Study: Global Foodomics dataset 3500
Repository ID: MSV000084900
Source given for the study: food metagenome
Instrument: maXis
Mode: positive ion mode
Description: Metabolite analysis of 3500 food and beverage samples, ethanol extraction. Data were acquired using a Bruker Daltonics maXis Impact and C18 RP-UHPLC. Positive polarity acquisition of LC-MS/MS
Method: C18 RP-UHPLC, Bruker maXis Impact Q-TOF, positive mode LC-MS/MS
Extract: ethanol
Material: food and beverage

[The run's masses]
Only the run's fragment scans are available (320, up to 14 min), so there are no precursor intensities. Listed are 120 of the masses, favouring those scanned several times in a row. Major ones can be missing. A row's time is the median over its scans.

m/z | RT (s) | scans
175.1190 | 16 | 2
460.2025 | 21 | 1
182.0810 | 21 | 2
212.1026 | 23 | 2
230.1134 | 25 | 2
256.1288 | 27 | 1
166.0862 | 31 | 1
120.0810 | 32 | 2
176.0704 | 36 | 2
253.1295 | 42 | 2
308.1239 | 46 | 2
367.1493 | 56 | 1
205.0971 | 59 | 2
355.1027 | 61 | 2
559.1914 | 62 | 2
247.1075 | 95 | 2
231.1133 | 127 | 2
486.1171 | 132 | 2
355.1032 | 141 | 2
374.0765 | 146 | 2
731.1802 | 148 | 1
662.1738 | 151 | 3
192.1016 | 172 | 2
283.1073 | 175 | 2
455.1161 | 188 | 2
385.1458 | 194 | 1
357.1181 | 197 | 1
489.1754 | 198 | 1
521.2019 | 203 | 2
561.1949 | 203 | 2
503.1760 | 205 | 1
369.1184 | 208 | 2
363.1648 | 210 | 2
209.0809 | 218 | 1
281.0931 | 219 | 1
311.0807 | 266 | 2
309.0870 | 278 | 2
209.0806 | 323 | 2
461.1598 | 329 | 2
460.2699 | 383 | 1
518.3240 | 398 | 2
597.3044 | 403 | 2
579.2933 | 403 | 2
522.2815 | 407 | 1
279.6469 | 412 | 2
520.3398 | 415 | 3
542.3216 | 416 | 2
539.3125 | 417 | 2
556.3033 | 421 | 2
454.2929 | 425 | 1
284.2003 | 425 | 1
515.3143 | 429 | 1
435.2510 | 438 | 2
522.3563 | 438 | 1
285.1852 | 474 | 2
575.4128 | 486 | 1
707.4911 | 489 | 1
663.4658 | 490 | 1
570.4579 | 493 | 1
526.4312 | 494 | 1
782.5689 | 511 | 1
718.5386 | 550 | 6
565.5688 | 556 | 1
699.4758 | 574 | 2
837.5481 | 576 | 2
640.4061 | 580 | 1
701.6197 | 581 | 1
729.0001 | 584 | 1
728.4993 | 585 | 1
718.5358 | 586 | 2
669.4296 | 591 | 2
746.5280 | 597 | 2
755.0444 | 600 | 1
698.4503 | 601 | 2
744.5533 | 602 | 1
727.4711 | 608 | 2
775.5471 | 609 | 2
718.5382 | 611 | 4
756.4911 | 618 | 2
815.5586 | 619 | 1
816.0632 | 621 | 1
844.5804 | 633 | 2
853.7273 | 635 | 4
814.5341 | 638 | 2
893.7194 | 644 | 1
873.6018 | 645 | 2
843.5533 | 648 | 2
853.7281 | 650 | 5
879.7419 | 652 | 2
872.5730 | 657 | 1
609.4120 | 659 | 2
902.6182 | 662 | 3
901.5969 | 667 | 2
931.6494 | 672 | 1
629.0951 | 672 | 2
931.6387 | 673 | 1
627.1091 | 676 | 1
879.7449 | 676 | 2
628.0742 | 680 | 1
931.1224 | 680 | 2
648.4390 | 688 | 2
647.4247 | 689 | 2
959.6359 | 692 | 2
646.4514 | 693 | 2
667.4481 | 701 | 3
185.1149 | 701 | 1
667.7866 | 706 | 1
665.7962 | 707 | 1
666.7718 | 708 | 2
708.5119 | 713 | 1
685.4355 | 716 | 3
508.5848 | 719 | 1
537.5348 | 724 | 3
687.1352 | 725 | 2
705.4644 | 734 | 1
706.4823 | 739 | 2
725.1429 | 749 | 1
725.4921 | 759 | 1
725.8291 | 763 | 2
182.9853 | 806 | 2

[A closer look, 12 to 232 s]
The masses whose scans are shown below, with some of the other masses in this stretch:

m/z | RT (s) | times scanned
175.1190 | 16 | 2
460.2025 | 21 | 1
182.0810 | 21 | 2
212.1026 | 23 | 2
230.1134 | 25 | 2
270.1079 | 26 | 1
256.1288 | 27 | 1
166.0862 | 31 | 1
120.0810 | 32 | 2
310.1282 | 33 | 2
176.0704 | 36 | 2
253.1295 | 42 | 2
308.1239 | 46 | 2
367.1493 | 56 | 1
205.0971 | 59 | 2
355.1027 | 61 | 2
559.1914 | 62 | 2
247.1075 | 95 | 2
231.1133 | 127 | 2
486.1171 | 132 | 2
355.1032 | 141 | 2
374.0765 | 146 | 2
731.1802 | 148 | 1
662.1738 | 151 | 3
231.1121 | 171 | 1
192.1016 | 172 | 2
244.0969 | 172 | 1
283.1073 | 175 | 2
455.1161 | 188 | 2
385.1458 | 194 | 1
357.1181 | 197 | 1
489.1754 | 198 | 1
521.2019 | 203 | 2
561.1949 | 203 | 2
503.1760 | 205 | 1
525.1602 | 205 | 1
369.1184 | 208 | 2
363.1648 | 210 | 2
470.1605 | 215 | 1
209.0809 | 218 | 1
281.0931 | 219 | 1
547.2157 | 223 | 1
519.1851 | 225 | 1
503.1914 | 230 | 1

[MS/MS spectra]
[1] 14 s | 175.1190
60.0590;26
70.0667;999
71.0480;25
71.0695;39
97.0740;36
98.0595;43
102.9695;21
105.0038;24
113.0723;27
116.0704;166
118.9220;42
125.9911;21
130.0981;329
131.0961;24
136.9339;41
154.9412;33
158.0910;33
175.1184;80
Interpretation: Ion formula C6H15N4O2+; adduct and structure open. This scan alone may not settle the call. Some main peaks are unassigned, so the spectrum may be mixed.

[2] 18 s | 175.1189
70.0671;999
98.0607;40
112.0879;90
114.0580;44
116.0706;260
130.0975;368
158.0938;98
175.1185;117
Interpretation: [M+H]+ of C6H14N4O2, probably Arginine, NC(N)=NCCCC(N)C(=O)O. Some main peaks are unassigned, so the spectrum may be mixed.

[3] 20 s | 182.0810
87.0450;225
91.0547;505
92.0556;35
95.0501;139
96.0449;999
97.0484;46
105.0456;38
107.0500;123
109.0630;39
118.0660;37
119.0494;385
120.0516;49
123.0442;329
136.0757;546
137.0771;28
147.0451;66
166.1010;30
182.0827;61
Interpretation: [M+H]+ of C9H11NO3, probably Tyrosine, NC(Cc1ccc(O)cc1)C(=O)O. Confidence 0.83. Class: Carboxylic acids and derivatives.
Peaks:
m/z 87.0450 C4H7O2+ loss of C5H5NO
m/z 91.0547 C7H7+ benzyl/tropylium
m/z 95.0501 C6H7O+ from *c1ccc(O)cc1
m/z 96.0449 C5H6NO+ loss of C4H6O2
m/z 107.0500 C7H7O+ hydroxybenzyl
m/z 119.0494 C8H7O+ loss of CH5NO2
m/z 123.0442 C7H7O2+ loss of C2H5NO
m/z 136.0757 C8H10NO+ tyrosine immonium
m/z 147.0451 C9H7O2+ loss of H2O + NH3
m/z 182.0827 C9H12NO3+ (precursor)
Chance of each structure for C9H11NO3 [M+H]+:
0.83 Tyrosine, NC(Cc1ccc(O)cc1)C(=O)O
0.17 other

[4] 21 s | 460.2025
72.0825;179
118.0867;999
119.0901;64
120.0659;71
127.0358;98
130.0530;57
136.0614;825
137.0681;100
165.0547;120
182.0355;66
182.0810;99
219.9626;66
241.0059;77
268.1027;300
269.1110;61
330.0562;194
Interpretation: Tentative composition C17H34NO13+. Another ion of the same compound would help confirm this. Confidence 0.50.
Peaks:
m/z 118.0867 C5H12NO2+
m/z 120.0659 C4H10NO3+
m/z 136.0614 C4H10NO4+
m/z 165.0547 C9H9O3+
m/z 182.0810 C9H12NO3+
m/z 268.1027 C9H18NO8+

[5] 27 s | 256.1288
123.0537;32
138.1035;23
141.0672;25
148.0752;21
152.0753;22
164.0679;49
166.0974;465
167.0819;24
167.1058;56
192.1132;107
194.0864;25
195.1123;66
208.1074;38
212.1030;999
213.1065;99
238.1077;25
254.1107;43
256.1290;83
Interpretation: Losses from the precursor: CH2O2 + H2O to 192.1132. Small ions: 166.0974 C8H12N3O+. Candidate ion formulas, none certain: C11H18N3O4+, score 0.17.

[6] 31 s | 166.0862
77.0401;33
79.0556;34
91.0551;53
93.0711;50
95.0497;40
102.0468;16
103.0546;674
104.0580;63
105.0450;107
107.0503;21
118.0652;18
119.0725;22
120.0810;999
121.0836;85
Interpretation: Putatively Phenylalanine (C9H11NO2, [M+H]+): c1cccc(CC(N)C(=O)O)c1. (Carboxylic acids and derivatives).
Peaks:
m/z 91.0551 C7H7+ benzyl/tropylium
m/z 95.0497 C6H7O+ loss of C3H5NO
m/z 103.0546 C8H7+ loss of CH5NO2
m/z 118.0652 C8H8N+ loss of CH4O2
m/z 120.0810 C8H10N+ phenylalanine immonium

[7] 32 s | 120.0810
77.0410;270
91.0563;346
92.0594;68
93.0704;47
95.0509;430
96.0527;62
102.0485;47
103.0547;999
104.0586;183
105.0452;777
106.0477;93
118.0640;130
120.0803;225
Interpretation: Ion formula C8H10N+; adduct and structure open. This scan alone may not settle the call. Some main peaks are unassigned, so the spectrum may be mixed.

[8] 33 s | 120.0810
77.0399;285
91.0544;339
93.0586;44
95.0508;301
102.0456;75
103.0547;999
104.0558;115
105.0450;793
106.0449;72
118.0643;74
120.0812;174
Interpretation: Ion formula C8H10N+; adduct and structure open. This scan alone may not settle the call.

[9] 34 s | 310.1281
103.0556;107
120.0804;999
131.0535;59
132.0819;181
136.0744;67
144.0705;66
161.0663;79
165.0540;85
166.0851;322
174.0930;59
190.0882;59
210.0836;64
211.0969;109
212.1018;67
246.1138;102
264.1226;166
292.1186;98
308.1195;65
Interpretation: Ion C15H20NO6+, likely [M+H]+ of C15H19NO6; structure open. Confidence 0.89. Class: Carboxylic acids and derivatives. This scan alone may not settle the call.
Peaks:
m/z 120.0804 C8H10N+
m/z 132.0819 C9H10N+
m/z 165.0540 C9H9O3+
m/z 211.0969 C11H15O4+ loss of C4H5NO2
m/z 264.1226 C14H18NO4+ loss of CH2O2
m/z 292.1186 C15H18NO5+ loss of H2O
Chance of each structure for C15H19NO6 [M+H]+:
0.06 CC(CCC(=O)NC(Cc1ccc(O)cc1)C(=O)O)C(=O)O (in silico)
0.06 O=C(O)CCCCC(=O)NC(Cc1ccc(O)cc1)C(=O)O (in silico)
0.88 other

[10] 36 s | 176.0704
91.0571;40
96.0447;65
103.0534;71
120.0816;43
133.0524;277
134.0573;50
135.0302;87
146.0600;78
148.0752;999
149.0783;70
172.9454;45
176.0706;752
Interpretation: Ion C10H10NO2+, likely [M+H]+ of C10H9NO2; structure open. Confidence 0.92.
Peaks:
m/z 96.0447 C5H6NO+ loss of C5H4O
m/z 103.0534 C8H7+ loss of C2H3NO2
m/z 120.0816 C8H10N+ loss of C2O2
m/z 133.0524 C8H7NO+•
m/z 146.0600 C9H8NO+ loss of CH2O
m/z 148.0752 C9H10NO+ loss of CO
m/z 176.0706 C10H10NO2+ (precursor)
Chance of each structure for C10H9NO2 [M+H]+:
0.09 5-Hydroxyindoleacetaldehyde, O=CCc1c[nH]c2ccc(O)cc12
0.03 5-methoxyindole-3-carbaldehyde, COc1ccc2[nH]cc(C=O)c2c1
0.88 other

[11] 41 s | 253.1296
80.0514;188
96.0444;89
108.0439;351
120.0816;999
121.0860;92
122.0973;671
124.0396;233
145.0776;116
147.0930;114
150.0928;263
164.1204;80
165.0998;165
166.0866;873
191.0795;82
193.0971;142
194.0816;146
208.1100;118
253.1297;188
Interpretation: Ion C11H17N4O3+, likely [M+H]+ of C11H16N4O3; structure open. Confidence 0.84.
Peaks:
m/z 96.0444 C5H6NO+
m/z 108.0439 C6H6NO+
m/z 120.0816 C8H10N+
m/z 122.0973 C8H12N+
m/z 124.0396 C6H6NO2+
m/z 166.0866 C9H12NO2+ loss of C2H5N3O
m/z 193.0971 C10H13N2O2+ loss of CH4N2O
m/z 194.0816 C10H12NO3+ loss of CH5N3
m/z 253.1297 C11H17N4O3+ (precursor)

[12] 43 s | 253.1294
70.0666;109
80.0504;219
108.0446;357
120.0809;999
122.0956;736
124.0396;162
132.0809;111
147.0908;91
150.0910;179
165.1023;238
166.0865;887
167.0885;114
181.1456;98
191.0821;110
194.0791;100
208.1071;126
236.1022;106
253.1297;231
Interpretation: Ion C11H17N4O3+, likely [M+H]+ of C11H16N4O3; structure open. Confidence 0.83.
Peaks:
m/z 80.0504 C5H6N+
m/z 108.0446 C6H6NO+
m/z 120.0809 C8H10N+
m/z 122.0956 C8H12N+
m/z 124.0396 C6H6NO2+
m/z 132.0809 C9H10N+
m/z 150.0910 C9H12NO+
m/z 165.1023 C9H13N2O+ loss of C2H4N2O2
m/z 166.0865 C9H12NO2+ loss of C2H5N3O
m/z 181.1456 C9H17N4+ loss of C2O3
m/z 191.0821 C10H11N2O2+ loss of CH6N2O
m/z 194.0791 C8H10N4O2+•
m/z 253.1297 C11H17N4O3+ (precursor)

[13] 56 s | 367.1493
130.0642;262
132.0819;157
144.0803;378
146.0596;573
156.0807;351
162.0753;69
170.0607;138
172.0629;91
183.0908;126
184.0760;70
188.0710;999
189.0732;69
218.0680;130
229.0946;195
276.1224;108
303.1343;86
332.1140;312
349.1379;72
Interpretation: Formula C17H22N2O7, ion [M+H]+. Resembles 1-beta-D-Glucopyranosyl-L-tryptophan (NC(Cc1cn(C2OC(CO)C(O)C(O)C2O)c2ccccc12)C(=O)O) but not peak for peak; possibly an isomer. (Nucleosides, nucleotides, and analogues / Nucleoside and nucleotide analogues).
Peaks:
m/z 132.0819 C9H10N+
m/z 144.0803 C10H10N+
m/z 146.0596 C9H8NO+
m/z 156.0807 C11H10N+
m/z 170.0607 C11H8NO+
m/z 184.0760 C12H10NO+
m/z 188.0710 C11H10NO2+
m/z 218.0680 C11H10N2O3+•
m/z 229.0946 C10H15NO5+•
m/z 276.1224 C15H18NO4+ loss of C2H5NO3
m/z 303.1343 C16H19N2O4+ loss of CH2O2 + H2O
m/z 332.1140 C17H18NO6+ loss of H2O + NH3

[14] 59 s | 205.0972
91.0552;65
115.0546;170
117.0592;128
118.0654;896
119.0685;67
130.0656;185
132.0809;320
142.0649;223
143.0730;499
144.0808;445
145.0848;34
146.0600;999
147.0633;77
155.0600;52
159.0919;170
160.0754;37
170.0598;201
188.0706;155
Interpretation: C11H12N2O2, seen as [M+H]+. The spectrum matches Tryptophan, NC(Cc1c[nH]c2ccccc12)C(=O)O (MSI level 2). Compound class: Organoheterocyclic compounds / Indoles and derivatives.
Peaks:
m/z 91.0552 C7H7+
m/z 115.0546 C9H7+ loss of C2H6N2O2
m/z 118.0654 C8H8N+ from *c1c[nH]c2ccccc12
m/z 130.0656 C9H8N+ indolylmethyl (quinolinium)
m/z 132.0809 C9H10N+ from *Cc1c[nH]c2ccccc12
m/z 142.0649 C10H8N+ loss of CH5NO2
m/z 143.0730 C10H9N+•
m/z 144.0808 C10H10N+ loss of CH3NO2
m/z 146.0600 C9H8NO+ loss of C2H5NO
m/z 159.0919 C10H11N2+ tryptophan immonium
m/z 170.0598 C11H8NO+ loss of H2O + NH3
m/z 188.0706 C11H10NO2+ loss of NH3

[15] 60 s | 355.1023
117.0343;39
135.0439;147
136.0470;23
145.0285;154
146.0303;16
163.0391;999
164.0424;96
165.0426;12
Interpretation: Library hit: Chlorogenic Acid; C16H18O9; [M+H]+; O=C(C=Cc1ccc(O)c(O)c1)OC1CC(O)(C(=O)O)CC(O)C1O. The spectrum does not separate it from Cryptochlorogenic acid (O=C(C=Cc1ccc(O)c(O)c1)OC1C(O)CC(O)(C(=O)O)CC1O). Belongs to Organic oxygen compounds > Organooxygen compounds.
Peaks:
m/z 117.0343 C8H5O+
m/z 135.0439 C8H7O2+
m/z 145.0285 C9H5O2+
m/z 163.0391 C9H7O3+

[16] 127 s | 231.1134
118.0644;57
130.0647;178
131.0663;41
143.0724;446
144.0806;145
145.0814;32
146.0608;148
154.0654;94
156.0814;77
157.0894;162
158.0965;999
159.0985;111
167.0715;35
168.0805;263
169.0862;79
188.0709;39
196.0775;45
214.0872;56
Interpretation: Neutral formula C13H14N2O2 ([M+H]+); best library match Tetrahydroharman-3-carboxylic acid, SMILES CC1NC(C(=O)O)Cc2c1[nH]c1ccccc21. (Alkaloids and derivatives / Harmala alkaloids).
Peaks:
m/z 118.0644 C8H8N+
m/z 130.0647 C9H8N+ indolylmethyl (quinolinium)
m/z 143.0724 C10H9N+•
m/z 144.0806 C10H10N+ loss of C3H5NO2
m/z 146.0608 C9H8NO+ loss of C4H7NO
m/z 154.0654 C11H8N+ loss of C2H7NO2
m/z 156.0814 C11H10N+ loss of C2H5NO2
m/z 157.0894 C11H11N+•
m/z 158.0965 C11H12N+ loss of C2H3NO2
m/z 168.0805 C12H10N+ loss of CH5NO2
m/z 188.0709 C11H10NO2+ loss of C2H5N
m/z 214.0872 C13H12NO2+ loss of NH3

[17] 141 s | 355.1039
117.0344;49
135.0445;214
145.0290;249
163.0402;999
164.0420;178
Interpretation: Tentative composition C16H19O9+. Another ion of the same compound would help confirm this.

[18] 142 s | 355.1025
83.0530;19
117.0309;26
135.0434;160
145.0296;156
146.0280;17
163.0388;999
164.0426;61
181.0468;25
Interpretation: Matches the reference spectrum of Chlorogenic Acid. Formula C16H18O9, ion [M+H]+, structure O=C(C=Cc1ccc(O)c(O)c1)OC1CC(O)(C(=O)O)CC(O)C1O. Alternative with the same formula: Cryptochlorogenic acid (O=C(C=Cc1ccc(O)c(O)c1)OC1C(O)CC(O)(C(=O)O)CC1O). Class: Organic oxygen compounds / Organooxygen compounds.
Peaks:
m/z 135.0434 C8H7O2+
m/z 163.0388 C9H7O3+

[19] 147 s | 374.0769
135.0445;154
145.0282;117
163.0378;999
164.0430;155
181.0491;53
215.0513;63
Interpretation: Unassigned.

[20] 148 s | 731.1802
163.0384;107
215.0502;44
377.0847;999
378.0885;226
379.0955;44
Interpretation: Ion formula C32H36NaO18+; adduct and structure open. Confidence 1.00. Class: Organooxygen compounds.
Peaks:
m/z 163.0384 C9H7O3+
m/z 377.0847 C16H18NaO9+

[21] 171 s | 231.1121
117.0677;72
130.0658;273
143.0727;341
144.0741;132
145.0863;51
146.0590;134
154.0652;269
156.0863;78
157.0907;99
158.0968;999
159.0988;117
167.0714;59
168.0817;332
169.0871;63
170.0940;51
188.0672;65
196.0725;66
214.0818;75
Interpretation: Putatively Tetrahydroharman-3-carboxylic acid (C13H14N2O2, [M+H]+): CC1NC(C(=O)O)Cc2c1[nH]c1ccccc21. Compound class: Harmala alkaloids.
Peaks:
m/z 130.0658 C9H8N+ indolylmethyl (quinolinium)
m/z 143.0727 C10H9N+•
m/z 154.0652 C11H8N+ loss of C2H7NO2
m/z 158.0968 C11H12N+ loss of C2H3NO2
m/z 168.0817 C12H10N+ loss of CH5NO2

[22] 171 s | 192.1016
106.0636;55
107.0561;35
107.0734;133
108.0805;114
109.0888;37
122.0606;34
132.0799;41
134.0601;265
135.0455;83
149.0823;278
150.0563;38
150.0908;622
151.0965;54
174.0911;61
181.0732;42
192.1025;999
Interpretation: Ion formula C11H14NO2+; adduct and structure open. Confidence 1.00. Class: Pyridines and derivatives.
Peaks:
m/z 107.0734 C7H9N+•
m/z 108.0805 C7H10N+ loss of C4H4O2
m/z 122.0606 C7H8NO+ loss of C4H6O
m/z 132.0799 C9H10N+ loss of C2H4O2
m/z 134.0601 C8H8NO+ loss of C3H6O
m/z 150.0908 C9H12NO+ loss of C2H2O
m/z 174.0911 C11H12NO+ loss of H2O
m/z 192.1025 C11H14NO2+ (precursor)

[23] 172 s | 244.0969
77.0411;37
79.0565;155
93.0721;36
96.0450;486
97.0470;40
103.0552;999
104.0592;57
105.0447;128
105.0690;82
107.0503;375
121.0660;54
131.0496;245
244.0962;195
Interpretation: Tentative composition C14H14NO3+. Another ion of the same compound would help confirm this. Confidence 0.87.
Peaks:
m/z 96.0450 C5H6NO+
m/z 103.0552 C8H7+
m/z 105.0690 C8H9+
m/z 131.0496 C9H7O+
m/z 244.0962 C14H14NO3+ (precursor)

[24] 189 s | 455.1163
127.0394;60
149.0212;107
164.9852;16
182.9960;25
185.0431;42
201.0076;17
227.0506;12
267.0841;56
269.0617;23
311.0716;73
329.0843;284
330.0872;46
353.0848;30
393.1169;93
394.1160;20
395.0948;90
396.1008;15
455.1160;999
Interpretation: [M+Na]+, C18H24O12, Cc1occc(=O)c1OC1OC(COC(=O)CC(C)(O)CC(=O)O)C(O)C(O)C1O, Licoagroside B [level 2] Stereochemistry is not determined. (Lipids and lipid-like molecules / Saccharolipids).
Peaks:
m/z 127.0394 C6H7O3+
m/z 149.0212 C6H6NaO3+
m/z 185.0431 C6H10NaO5+
m/z 267.0841 C11H16NaO6+
m/z 329.0843 C12H18NaO9+
m/z 353.0848 C14H18NaO9+
m/z 393.1169 C17H22NaO9+ loss of CH2O3
m/z 395.0948 C16H20NaO10+ loss of C2H4O2
m/z 455.1160 C18H24NaO12+ (precursor)

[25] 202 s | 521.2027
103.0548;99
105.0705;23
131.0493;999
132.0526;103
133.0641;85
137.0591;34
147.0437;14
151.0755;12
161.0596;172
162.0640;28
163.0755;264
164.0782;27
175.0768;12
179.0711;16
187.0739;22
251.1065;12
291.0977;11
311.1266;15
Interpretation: Ion formula C26H33O11+; adduct and structure open. Confidence 1.00.
Peaks:
m/z 103.0548 C8H7+
m/z 131.0493 C9H7O+
m/z 133.0641 C9H9O+
m/z 161.0596 C10H9O2+
m/z 163.0755 C10H11O2+

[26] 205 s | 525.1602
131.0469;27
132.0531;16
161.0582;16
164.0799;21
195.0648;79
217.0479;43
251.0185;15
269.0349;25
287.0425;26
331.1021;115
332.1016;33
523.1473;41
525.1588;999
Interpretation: Ion C22H30NaO13+, likely [M+Na]+ of C22H30O13; structure open. Another ion of the same compound would help confirm this. Confidence 0.83.
Peaks:
m/z 131.0469 C7H8NaO+
m/z 161.0582 C8H10NaO2+
m/z 195.0648 C10H11O4+
m/z 217.0479 C10H10NaO4+
m/z 251.0185 C11H7O7+
m/z 331.1021 C14H19O9+
m/z 525.1588 C22H30NaO13+ (precursor)

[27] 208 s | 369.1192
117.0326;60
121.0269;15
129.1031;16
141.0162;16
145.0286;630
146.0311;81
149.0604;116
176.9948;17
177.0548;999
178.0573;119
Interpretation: Putatively 4-Feruloylquinic acid (C17H20O9, [M+H]+): COc1cc(C=CC(=O)OC2C(O)CC(O)(C(=O)O)CC2O)ccc1O Ambiguous: 3-O-Feruloylquinic acid (COc1cc(C=CC(=O)OC2CC(O)(C(=O)O)CC(O)C2O)ccc1O) fits too. Compound class: Organooxygen compounds.
Peaks:
m/z 117.0326 C8H5O+
m/z 145.0286 C9H5O2+
m/z 149.0604 C9H9O2+
m/z 177.0548 C10H9O3+

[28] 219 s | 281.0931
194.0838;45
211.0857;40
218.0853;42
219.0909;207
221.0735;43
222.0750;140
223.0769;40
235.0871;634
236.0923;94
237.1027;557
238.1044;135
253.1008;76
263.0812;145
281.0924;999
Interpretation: Ion C16H13N2O3+, likely [M+H]+ of C16H12N2O3; structure open. Confidence 0.86.
Peaks:
m/z 235.0871 C15H11N2O+ loss of CH2O2
m/z 237.1027 C15H13N2O+ loss of CO2
m/z 263.0812 C16H11N2O2+ loss of H2O
m/z 281.0924 C16H13N2O3+ (precursor)

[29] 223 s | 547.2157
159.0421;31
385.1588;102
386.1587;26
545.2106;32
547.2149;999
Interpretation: Tentative composition C26H36NaO11+.

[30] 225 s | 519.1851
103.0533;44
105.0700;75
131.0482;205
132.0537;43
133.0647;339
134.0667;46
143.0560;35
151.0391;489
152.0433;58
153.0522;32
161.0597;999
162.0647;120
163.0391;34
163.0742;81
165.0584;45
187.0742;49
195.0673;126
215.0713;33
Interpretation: Tentative composition C22H32KN4O8+. Another ion of the same compound would help confirm this. Confidence 0.66.
Peaks:
m/z 103.0533 C8H7+
m/z 105.0700 C8H9+
m/z 131.0482 C7H5N3+•
m/z 133.0647 C9H9O+
m/z 161.0597 C10H9O2+
m/z 195.0673 C11H7N4+

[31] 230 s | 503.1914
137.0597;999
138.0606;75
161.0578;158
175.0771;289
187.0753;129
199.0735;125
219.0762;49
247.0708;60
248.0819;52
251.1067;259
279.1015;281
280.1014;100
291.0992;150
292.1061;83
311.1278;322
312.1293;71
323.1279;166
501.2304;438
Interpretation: Ion C26H31O10+, likely [M+H]+ of C26H30O10; structure open. This scan alone may not settle the call. Confidence 0.76.
Peaks:
m/z 137.0597 C8H9O2+
m/z 187.0753 C12H11O2+
m/z 251.1067 C17H15O2+
m/z 279.1015 C18H15O3+
m/z 311.1278 C19H19O4+
m/z 323.1279 C20H19O4+

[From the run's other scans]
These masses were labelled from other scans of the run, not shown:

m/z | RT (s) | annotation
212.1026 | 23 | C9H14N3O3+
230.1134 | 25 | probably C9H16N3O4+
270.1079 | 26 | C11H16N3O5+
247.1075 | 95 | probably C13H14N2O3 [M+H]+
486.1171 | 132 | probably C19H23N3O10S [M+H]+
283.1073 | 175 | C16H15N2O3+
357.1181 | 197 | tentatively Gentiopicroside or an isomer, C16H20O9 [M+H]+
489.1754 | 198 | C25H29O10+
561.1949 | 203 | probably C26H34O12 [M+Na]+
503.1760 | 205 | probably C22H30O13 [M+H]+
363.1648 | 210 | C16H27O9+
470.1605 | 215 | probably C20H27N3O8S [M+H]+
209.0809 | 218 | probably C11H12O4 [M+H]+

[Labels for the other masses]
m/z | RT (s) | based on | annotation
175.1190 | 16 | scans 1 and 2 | likely Arginine, C6H14N4O2 [M+H]+ (the spectrum may be mixed)
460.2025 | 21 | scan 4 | tentatively C17H34NO13+
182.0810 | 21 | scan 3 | likely Tyrosine, C9H11NO3 [M+H]+
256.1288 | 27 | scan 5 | unknown
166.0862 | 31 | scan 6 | putatively Phenylalanine, C9H11NO2 [M+H]+
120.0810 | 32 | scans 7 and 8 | probably C8H10N+ (the spectrum may be mixed)
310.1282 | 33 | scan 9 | probably C15H19NO6 [M+H]+
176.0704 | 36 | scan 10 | probably C10H9NO2 [M+H]+
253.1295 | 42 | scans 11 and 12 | probably C11H16N4O3 [M+H]+
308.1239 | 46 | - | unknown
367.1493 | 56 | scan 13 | tentatively 1-beta-D-Glucopyranosyl-L-tryptophan or an isomer, C17H22N2O7 [M+H]+
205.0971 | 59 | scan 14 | putatively Tryptophan, C11H12N2O2 [M+H]+
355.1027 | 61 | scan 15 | putatively Chlorogenic Acid or an isomer, C16H18O9 [M+H]+
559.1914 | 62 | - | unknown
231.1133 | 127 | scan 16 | putatively Tetrahydroharman-3-carboxylic acid, C13H14N2O2 [M+H]+
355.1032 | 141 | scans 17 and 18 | putatively Chlorogenic Acid or an isomer, C16H18O9 [M+H]+
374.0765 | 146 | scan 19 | unknown
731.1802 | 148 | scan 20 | C32H36NaO18+
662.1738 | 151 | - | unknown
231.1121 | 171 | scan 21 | putatively Tetrahydroharman-3-carboxylic acid, C13H14N2O2 [M+H]+
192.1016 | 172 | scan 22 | C11H14NO2+
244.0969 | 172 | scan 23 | tentatively C14H14NO3+
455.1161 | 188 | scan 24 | putatively Licoagroside B or an isomer, C18H24O12 [M+Na]+
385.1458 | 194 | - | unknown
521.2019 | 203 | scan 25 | C26H33O11+
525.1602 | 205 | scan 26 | probably C22H30O13 [M+Na]+
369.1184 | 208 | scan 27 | putatively 4-Feruloylquinic acid or an isomer, C17H20O9 [M+H]+
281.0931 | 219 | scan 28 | probably C16H12N2O3 [M+H]+
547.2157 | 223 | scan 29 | tentatively C26H36NaO11+
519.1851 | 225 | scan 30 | tentatively C22H32KN4O8+
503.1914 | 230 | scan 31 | probably C26H30O10 [M+H]+